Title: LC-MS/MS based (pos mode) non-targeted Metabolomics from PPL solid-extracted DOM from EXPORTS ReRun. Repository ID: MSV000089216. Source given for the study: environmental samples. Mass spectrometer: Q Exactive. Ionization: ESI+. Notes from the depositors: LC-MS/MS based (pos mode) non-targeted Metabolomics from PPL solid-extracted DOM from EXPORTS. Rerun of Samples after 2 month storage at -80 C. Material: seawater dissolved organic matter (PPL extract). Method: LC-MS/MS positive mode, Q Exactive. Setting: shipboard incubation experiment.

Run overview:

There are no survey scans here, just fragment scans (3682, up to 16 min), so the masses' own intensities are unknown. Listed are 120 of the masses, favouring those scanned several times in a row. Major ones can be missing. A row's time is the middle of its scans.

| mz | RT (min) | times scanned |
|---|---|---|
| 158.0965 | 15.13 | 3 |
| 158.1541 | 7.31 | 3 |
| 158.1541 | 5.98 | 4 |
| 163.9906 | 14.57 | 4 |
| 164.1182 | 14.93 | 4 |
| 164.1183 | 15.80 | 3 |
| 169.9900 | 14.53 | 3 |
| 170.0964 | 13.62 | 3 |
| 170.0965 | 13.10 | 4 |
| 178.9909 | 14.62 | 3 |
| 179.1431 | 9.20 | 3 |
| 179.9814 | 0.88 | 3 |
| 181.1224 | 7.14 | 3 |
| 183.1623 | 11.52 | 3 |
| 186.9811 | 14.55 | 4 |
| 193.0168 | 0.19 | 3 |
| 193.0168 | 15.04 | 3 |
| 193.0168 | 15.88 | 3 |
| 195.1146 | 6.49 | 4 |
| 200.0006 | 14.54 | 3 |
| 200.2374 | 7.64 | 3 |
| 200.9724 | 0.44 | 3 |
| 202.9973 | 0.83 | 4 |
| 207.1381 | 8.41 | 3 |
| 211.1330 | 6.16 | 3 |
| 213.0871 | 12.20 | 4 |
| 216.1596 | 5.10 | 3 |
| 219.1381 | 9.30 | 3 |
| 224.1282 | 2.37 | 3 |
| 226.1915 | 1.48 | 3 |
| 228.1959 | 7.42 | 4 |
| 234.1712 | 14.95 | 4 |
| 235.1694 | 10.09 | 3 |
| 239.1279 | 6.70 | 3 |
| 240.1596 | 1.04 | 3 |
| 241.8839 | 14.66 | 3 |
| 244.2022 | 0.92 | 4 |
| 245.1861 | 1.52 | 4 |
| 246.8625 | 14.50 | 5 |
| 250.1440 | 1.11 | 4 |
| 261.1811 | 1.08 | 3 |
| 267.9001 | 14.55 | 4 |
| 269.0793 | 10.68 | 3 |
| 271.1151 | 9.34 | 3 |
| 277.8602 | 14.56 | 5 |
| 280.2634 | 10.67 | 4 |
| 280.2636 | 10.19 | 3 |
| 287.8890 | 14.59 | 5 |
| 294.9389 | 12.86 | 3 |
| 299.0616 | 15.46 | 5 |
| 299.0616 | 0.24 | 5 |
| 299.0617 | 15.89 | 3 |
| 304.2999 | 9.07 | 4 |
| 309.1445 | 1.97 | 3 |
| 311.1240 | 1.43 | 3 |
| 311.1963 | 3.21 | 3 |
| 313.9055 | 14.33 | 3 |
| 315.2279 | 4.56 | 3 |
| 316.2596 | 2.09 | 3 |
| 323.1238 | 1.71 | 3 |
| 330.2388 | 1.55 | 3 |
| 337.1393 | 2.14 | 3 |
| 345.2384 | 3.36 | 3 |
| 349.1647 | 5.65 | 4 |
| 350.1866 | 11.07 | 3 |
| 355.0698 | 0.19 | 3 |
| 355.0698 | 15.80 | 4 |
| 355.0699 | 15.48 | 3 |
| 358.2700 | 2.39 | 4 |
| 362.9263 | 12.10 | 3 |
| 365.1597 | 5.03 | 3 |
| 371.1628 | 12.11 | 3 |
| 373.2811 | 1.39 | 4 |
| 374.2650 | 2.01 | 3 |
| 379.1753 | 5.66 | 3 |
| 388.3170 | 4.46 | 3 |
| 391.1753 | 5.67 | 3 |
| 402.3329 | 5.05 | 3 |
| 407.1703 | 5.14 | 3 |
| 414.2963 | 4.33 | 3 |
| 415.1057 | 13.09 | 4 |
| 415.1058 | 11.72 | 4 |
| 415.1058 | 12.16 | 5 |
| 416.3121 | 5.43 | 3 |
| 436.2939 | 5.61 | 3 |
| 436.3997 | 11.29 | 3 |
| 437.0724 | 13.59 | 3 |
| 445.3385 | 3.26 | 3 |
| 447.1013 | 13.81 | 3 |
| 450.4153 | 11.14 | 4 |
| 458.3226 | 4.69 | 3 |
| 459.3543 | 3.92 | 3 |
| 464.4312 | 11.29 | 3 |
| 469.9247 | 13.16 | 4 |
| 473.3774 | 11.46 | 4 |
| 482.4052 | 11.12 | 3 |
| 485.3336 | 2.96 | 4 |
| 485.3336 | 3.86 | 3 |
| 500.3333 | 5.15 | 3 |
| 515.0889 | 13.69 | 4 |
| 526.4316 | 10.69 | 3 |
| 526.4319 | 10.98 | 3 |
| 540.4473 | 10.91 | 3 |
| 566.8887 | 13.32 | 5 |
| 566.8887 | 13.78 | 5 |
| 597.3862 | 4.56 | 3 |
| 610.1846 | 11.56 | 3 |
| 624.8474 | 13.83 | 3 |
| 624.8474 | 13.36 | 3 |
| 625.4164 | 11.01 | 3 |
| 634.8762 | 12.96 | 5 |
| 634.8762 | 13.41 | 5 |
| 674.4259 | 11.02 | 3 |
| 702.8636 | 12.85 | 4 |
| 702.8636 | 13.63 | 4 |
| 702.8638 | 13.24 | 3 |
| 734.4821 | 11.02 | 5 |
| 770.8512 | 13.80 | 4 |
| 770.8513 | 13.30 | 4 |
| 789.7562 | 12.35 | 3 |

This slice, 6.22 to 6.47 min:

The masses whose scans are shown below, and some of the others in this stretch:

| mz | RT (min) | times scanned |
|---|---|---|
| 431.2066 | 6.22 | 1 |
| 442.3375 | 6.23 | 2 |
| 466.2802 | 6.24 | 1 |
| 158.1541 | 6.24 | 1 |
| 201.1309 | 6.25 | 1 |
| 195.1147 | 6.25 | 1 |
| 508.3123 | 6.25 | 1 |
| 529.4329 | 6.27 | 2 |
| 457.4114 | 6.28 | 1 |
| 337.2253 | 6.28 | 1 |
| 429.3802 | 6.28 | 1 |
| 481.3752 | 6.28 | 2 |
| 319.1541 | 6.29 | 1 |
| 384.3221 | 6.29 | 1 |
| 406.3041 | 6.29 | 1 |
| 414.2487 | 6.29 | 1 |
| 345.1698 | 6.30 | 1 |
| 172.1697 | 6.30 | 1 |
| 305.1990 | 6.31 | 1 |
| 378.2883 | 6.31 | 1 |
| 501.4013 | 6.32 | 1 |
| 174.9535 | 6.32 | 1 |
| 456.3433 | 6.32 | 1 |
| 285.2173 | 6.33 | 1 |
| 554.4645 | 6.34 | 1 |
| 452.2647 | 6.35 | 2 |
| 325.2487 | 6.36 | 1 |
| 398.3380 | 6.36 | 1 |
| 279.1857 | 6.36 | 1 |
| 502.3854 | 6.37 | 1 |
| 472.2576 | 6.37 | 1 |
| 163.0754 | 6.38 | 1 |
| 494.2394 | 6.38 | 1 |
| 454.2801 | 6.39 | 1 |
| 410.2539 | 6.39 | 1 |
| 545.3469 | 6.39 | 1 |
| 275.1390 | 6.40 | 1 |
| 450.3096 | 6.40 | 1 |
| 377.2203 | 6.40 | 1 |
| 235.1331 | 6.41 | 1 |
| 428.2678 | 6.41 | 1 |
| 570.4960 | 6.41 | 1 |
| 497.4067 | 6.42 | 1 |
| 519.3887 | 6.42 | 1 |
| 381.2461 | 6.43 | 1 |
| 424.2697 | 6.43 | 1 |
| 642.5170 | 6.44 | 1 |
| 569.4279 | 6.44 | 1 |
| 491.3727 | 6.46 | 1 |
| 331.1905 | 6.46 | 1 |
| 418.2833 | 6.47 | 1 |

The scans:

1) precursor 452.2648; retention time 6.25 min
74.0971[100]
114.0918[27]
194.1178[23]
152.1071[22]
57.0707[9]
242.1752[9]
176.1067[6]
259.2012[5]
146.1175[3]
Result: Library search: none. No confident formula. Small ions: 152.1071 C9H14NO+, 114.0918 C6H12NO+, 74.0971 C4H12N+.

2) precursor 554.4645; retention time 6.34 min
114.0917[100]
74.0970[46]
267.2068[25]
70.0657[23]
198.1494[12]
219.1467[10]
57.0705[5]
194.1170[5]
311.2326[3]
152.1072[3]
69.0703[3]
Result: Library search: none. No confident formula. Small ions: 114.0917 C6H12NO+, 74.0970 C4H12N+, 70.0657 C4H8N+, 57.0705 C4H9+. Possible markers: 70.0657 (proline immonium).

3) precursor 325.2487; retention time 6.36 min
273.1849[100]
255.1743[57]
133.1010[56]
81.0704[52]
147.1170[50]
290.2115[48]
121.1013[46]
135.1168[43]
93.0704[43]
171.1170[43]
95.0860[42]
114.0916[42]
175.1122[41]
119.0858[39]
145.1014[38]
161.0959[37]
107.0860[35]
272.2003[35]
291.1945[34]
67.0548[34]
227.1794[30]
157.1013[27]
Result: The ion is C18H33N2O3+. A better scan would help confirm this. Confidence 0.93.
Assigned peaks:
  290.2115: C18H28NO2+ loss of H2O + NH3
  227.1794: C17H23+
  175.1122: C12H15O+
  171.1170: C13H15+
  161.0959: C11H13O+
  157.1013: C12H13+
  147.1170: C11H15+ loss of C7H18N2O3
  145.1014: C11H13+
  135.1168: C10H15+ loss of C8H18N2O3
  133.1010: C10H13+ loss of C8H20N2O3
  121.1013: C9H13+
  119.0858: C9H11+
  114.0916: C6H12NO+
  107.0860: C8H11+
  95.0860: C7H11+
  93.0704: C7H9+
  81.0704: C6H9+
  67.0548: C5H7+

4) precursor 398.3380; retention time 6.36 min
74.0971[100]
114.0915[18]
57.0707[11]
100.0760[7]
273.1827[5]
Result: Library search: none. Tentative formulas, best first: C22H44N3O3+ 0.65. Top candidate: [M+H]+ of C22H43N3O3. Assuming C22H44N3O3+: assigned ions: 114.0915 C6H12NO+, 100.0760 C5H10NO+, 74.0971 C4H12N+, 57.0707 C4H9+.

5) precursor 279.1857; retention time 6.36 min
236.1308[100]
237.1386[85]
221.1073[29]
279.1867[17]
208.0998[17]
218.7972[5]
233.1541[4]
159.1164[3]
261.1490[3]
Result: Likely formula C19H22N2 ([M+H]+, ion C19H23N2+). Confidence 0.88.
Candidates for C19H22N2 [M+H]+, with the chance of each:
  CCN(c1ccc(-c2cc3ccccc3[nH]2)cc1)C(C)C (in silico): 10%
  none of these: 90%
Assigned peaks:
  279.1867: C19H23N2+ (precursor)
  237.1386: C16H17N2+ loss of C3H6
  236.1308: C16H16N2+•
  221.1073: C15H13N2+ loss of C4H10
  208.0998: C14H12N2+•

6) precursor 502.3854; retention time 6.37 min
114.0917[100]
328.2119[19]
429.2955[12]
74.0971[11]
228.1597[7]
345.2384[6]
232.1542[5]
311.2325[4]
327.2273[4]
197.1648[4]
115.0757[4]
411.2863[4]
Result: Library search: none. Tentative formulas, best first: C26H52N3O6+ 0.14. Small ions: 114.0917 C6H12NO+, 74.0971 C4H12N+.

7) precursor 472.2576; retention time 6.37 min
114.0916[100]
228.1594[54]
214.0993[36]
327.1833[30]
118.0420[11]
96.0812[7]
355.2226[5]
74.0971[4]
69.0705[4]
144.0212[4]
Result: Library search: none. No confident formula. Small ions: 114.0916 C6H12NO+, 96.0812 C6H10N+.

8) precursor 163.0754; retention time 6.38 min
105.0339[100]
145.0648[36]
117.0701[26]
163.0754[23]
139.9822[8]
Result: The ion is C10H11O2+. Confidence 1.00.
Assigned peaks:
  163.0754: C10H11O2+ (precursor)
  145.0648: C10H9O+ loss of H2O
  117.0701: C9H9+ loss of CH2O2
  105.0339: C7H5O+ loss of C3H6O

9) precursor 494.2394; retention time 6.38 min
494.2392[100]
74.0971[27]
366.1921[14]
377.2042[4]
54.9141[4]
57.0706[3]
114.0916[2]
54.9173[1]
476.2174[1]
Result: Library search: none. Tentative formulas, best first: C25H36NO9+ 0.25. Small ions: 114.0916 C6H12NO+, 74.0971 C4H12N+.

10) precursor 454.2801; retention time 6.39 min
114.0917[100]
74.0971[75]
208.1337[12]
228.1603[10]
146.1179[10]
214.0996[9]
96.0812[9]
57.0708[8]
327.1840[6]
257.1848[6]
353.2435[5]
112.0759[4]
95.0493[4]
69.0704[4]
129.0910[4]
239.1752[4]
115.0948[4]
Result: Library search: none. No confident formula. Small ions: 146.1179 C7H16NO2+, 114.0917 C6H12NO+, 96.0812 C6H10N+, 74.0971 C4H12N+.

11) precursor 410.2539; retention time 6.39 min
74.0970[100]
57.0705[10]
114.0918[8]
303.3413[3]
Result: Ion formula probably C22H36NO6+. Confidence 0.58.
Candidates for C22H35NO6 [M+H]+, with the chance of each:
  CCCCNC(=O)C1OC2OC3(CCCCC3)OC2C2OC3(CCCCC3)OC12: 25%
  none of these: 75%
Assigned peaks:
  114.0918: C6H12NO+
  74.0970: C4H12N+
  57.0705: C4H9+

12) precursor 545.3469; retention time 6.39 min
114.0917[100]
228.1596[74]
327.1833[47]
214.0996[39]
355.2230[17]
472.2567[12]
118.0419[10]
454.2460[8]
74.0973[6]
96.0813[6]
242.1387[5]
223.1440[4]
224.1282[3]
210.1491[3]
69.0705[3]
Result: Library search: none. No confident formula. Small ions: 114.0917 C6H12NO+, 96.0813 C6H10N+.

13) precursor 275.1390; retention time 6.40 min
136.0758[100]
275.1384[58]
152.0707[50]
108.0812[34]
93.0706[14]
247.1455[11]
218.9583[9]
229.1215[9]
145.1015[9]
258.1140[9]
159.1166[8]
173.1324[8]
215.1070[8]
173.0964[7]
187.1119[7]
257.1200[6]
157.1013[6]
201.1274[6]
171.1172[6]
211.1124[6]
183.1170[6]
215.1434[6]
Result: Likely formula C15H18N2O3 ([M+H]+, ion C15H19N2O3+). Confidence 0.86.
Assigned peaks:
  275.1384: C15H19N2O3+ (precursor)
  258.1140: C15H16NO3+ loss of NH3
  247.1455: C14H19N2O2+ loss of CO
  215.1070: C14H15O2+ loss of CH4N2O
  201.1274: C14H17O+ loss of CH2N2O2
  187.1119: C13H15O+ loss of C2H4N2O2
  183.1170: C14H15+ loss of CH4N2O3
  173.1324: C13H17+ loss of C2H2N2O3
  173.0964: C12H13O+ loss of C3H6N2O2
  171.1172: C13H15+ loss of C2H4N2O3
  159.1166: C12H15+ loss of C3H4N2O3
  157.1013: C12H13+ loss of C3H6N2O3
  152.0707: C8H10NO2+ loss of C7H9NO
  145.1015: C11H13+ loss of C4H6N2O3
  136.0758: C8H10NO+ loss of C7H9NO2
  108.0812: C7H10N+ loss of C8H9NO3
  93.0706: C7H9+ loss of C8H10N2O3

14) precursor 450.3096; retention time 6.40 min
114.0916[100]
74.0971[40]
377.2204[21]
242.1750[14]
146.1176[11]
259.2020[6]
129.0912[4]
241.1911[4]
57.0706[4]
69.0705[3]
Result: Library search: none. No confident formula. Small ions: 146.1176 C7H16NO2+, 114.0916 C6H12NO+, 74.0971 C4H12N+.

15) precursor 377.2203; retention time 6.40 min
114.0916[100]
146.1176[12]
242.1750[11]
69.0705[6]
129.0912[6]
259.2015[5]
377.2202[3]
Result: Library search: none. Tentative formulas, best first: C17H34N2O5P+ 0.32. Small ions: 146.1176 C7H16NO2+, 129.0912 C7H13O2+, 114.0916 C6H12NO+, 69.0705 C5H9+.

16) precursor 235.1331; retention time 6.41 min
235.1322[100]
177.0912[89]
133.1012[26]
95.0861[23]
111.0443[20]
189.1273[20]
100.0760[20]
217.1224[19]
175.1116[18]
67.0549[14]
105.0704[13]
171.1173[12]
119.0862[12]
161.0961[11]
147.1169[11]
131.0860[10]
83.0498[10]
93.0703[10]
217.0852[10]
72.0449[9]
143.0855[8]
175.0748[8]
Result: The ion is C14H19O3+. Confidence 1.00.
Assigned peaks:
  235.1322: C14H19O3+ (precursor)
  217.1224: C14H17O2+ loss of H2O
  189.1273: C13H17O+ loss of CH2O2
  177.0912: C11H13O2+ loss of C3H6O
  175.1116: C12H15O+ loss of C2H4O2
  171.1173: C13H15+ loss of CH2O2 + H2O
  161.0961: C11H13O+ loss of C3H6O2
  147.1169: C11H15+ loss of C3H4O3
  143.0855: C11H11+ loss of C3H8O3
  133.1012: C10H13+ loss of C4H6O3
  131.0860: C10H11+ loss of C4H8O3
  119.0862: C9H11+ loss of C5H8O3
  111.0443: C6H7O2+ loss of C8H12O
  105.0704: C8H9+ loss of C6H10O3
  95.0861: C7H11+ loss of C7H8O3
  93.0703: C7H9+ loss of C7H10O3
  83.0498: C5H7O+ loss of C9H12O2
  67.0549: C5H7+ loss of C9H12O3

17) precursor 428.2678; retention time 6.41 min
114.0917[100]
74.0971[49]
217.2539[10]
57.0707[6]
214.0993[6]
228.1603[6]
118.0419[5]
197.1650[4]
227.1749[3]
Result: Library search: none. No confident formula. Small ions: 114.0917 C6H12NO+, 74.0971 C4H12N+.

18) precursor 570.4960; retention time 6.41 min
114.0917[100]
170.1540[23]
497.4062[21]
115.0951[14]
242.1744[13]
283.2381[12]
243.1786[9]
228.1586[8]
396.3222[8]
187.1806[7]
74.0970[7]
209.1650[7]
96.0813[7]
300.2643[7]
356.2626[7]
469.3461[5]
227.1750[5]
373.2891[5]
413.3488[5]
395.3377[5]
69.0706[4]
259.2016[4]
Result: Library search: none. No confident formula. Small ions: 170.1540 C10H20NO+, 114.0917 C6H12NO+, 96.0813 C6H10N+, 74.0970 C4H12N+.

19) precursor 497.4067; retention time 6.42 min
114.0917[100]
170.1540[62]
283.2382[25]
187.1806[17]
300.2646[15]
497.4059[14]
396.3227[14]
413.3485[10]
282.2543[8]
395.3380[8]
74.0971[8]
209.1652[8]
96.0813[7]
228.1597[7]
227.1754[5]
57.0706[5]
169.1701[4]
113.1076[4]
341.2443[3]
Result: Likely formula C27H52N4O4 ([M+H]+, ion C27H53N4O4+). Confidence 0.97. Class: Fatty Acyls.
Assigned peaks:
  497.4059: C27H53N4O4+ (precursor)
  396.3227: C22H42N3O3+ loss of C5H11NO
  300.2646: C16H34N3O2+ loss of C11H19NO2
  283.2382: C16H31N2O2+
  282.2543: C16H32N3O+
  228.1597: C12H22NO3+
  227.1754: C12H23N2O2+
  209.1652: C12H21N2O+
  187.1806: C10H23N2O+
  170.1540: C10H20NO+
  169.1701: C10H21N2+
  114.0917: C6H12NO+
  96.0813: C6H10N+
  74.0971: C4H12N+
  57.0706: C4H9+

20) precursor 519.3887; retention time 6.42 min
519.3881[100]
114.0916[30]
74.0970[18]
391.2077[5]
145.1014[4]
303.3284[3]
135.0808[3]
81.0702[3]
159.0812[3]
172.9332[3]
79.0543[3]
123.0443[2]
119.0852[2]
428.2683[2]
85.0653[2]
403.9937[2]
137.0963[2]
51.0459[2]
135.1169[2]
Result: Elutes with scan 19, and together they fit one molecule, C27H52N4O4, as [M+H]+ there and [M+Na]+ here. The ion is then C27H52N4NaO4+.
Assigned peaks:
  519.3881: C27H52N4NaO4+ (precursor)
  159.0812: C11H11O+
  145.1014: C11H13+
  137.0963: C9H13O+
  135.1169: C10H15+
  135.0808: C9H11O+
  123.0443: C7H7O2+
  119.0852: C9H11+
  114.0916: C6H12NO+
  85.0653: C5H9O+
  81.0702: C6H9+
  79.0543: C6H7+
  74.0970: C4H12N+

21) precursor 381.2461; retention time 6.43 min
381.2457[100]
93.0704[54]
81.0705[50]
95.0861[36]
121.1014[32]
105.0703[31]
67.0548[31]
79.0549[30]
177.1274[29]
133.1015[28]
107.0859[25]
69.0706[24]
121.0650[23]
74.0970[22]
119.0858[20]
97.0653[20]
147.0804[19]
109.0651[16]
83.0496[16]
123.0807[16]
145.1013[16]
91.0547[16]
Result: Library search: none. No confident formula. Small ions: 147.0804 C10H11O+, 145.1013 C11H13+, 133.1015 C10H13+, 123.0807 C8H11O+, 121.1014 C9H13+, 121.0650 C8H9O+, 119.0858 C9H11+, 109.0651 C7H9O+, 107.0859 C8H11+, 105.0703 C8H9+, 97.0653 C6H9O+, 95.0861 C7H11+, 93.0704 C7H9+, 91.0547 C7H7+, 83.0496 C5H7O+, 81.0705 C6H9+, 79.0549 C6H7+, 74.0970 C4H12N+, 67.0548 C5H7+. Possible markers: 91.0547 (benzyl or tropylium).

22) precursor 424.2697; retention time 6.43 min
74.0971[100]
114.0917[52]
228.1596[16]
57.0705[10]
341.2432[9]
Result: Ion formula probably C23H38NO6+. A better scan would help confirm this. Confidence 0.70.
Assigned peaks:
  228.1596: C12H22NO3+ loss of C11H16O3
  114.0917: C6H12NO+
  74.0971: C4H12N+
  57.0705: C4H9+

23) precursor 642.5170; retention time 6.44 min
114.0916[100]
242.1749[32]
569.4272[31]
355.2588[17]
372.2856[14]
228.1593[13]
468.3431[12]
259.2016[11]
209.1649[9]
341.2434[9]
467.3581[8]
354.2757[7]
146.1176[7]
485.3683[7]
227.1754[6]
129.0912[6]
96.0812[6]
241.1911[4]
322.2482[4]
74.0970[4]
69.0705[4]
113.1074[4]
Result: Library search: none. No confident formula. Small ions: 146.1176 C7H16NO2+, 129.0912 C7H13O2+, 114.0916 C6H12NO+, 96.0812 C6H10N+.

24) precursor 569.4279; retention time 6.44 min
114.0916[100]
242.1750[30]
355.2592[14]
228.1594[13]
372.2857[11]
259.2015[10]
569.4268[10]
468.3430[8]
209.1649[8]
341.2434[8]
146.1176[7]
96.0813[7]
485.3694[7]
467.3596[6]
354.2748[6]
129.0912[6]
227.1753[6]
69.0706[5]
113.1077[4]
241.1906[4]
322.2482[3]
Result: Likely formula C30H56N4O6 ([M+H]+, ion C30H57N4O6+). Confidence 0.99. Class: Fatty Acyls.
Candidates for C30H56N4O6 [M+H]+, with the chance of each:
  CCCCC(=O)NCCCCCC(=O)NCCCCCC(=O)NCCCCCC(=O)NCCCCCC(=O)OC (in silico): 14%
  none of these: 86%
Assigned peaks:
  569.4268: C30H57N4O6+ (precursor)
  467.3596: C25H47N4O4+ loss of C5H10O2
  259.2015: C13H27N2O3+
  242.1750: C13H24NO3+
  228.1594: C12H22NO3+
  227.1753: C12H23N2O2+
  209.1649: C12H21N2O+
  146.1176: C7H16NO2+
  129.0912: C7H13O2+
  114.0916: C6H12NO+
  96.0813: C6H10N+
  69.0706: C5H9+

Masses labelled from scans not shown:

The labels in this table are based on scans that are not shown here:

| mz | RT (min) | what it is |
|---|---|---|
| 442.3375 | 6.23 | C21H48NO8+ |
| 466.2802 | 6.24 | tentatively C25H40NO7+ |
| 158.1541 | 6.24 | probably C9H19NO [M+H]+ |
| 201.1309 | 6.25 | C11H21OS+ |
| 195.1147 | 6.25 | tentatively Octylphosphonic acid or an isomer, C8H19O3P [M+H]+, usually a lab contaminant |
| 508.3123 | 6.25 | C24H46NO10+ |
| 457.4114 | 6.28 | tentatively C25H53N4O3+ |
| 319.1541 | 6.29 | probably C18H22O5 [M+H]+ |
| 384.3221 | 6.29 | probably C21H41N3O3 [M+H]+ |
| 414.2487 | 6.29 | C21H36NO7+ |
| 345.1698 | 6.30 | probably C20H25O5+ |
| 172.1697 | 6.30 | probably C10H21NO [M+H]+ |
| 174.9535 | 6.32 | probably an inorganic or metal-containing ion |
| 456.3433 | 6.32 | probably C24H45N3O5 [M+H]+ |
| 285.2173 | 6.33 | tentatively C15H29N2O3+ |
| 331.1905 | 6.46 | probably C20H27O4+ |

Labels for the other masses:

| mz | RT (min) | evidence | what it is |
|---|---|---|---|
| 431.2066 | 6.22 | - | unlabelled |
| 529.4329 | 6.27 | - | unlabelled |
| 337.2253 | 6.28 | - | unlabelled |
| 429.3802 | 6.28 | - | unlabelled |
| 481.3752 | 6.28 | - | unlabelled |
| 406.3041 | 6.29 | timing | probably [M+Na]+ of the molecule that gives 384.3221 (C21H41N3O3) |
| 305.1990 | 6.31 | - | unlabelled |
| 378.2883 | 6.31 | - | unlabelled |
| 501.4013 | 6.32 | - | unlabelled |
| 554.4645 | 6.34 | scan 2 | unlabelled |
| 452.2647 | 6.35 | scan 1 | unlabelled |
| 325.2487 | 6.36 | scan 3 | probably C18H33N2O3+ |
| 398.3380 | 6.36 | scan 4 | unlabelled |
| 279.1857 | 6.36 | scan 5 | probably C19H22N2 [M+H]+ |
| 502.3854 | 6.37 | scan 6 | unlabelled |
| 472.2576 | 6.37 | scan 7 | unlabelled |
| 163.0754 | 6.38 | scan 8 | C10H11O2+ |
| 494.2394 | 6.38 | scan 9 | unlabelled |
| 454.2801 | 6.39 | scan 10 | unlabelled |
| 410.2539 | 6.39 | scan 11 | tentatively C22H36NO6+ |
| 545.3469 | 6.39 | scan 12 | unlabelled |
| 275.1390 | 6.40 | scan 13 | probably C15H18N2O3 [M+H]+ |
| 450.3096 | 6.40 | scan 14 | unlabelled |
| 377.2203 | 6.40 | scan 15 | unlabelled |
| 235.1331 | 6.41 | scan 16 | C14H19O3+ |
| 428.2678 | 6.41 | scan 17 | unlabelled |
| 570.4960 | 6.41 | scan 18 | unlabelled |
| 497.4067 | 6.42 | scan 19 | probably C27H52N4O4 [M+H]+ |
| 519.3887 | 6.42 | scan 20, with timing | probably [M+Na]+ of the molecule that gives 497.4067 (C27H52N4O4) |
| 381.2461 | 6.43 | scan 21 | unlabelled |
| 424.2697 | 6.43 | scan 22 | tentatively C23H38NO6+ |
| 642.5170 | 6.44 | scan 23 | unlabelled |
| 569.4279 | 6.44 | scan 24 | probably C30H56N4O6 [M+H]+ |
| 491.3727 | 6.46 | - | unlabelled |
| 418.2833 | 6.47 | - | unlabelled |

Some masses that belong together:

- At 6.29 min, 2 masses probably come from one molecule, C21H41N3O3: 384.3221 [M+H]+ and 406.3041 [M+Na]+.
- At 6.42 min, 2 masses probably come from one molecule, C27H52N4O4: 497.4067 [M+H]+ and 519.3887 [M+Na]+.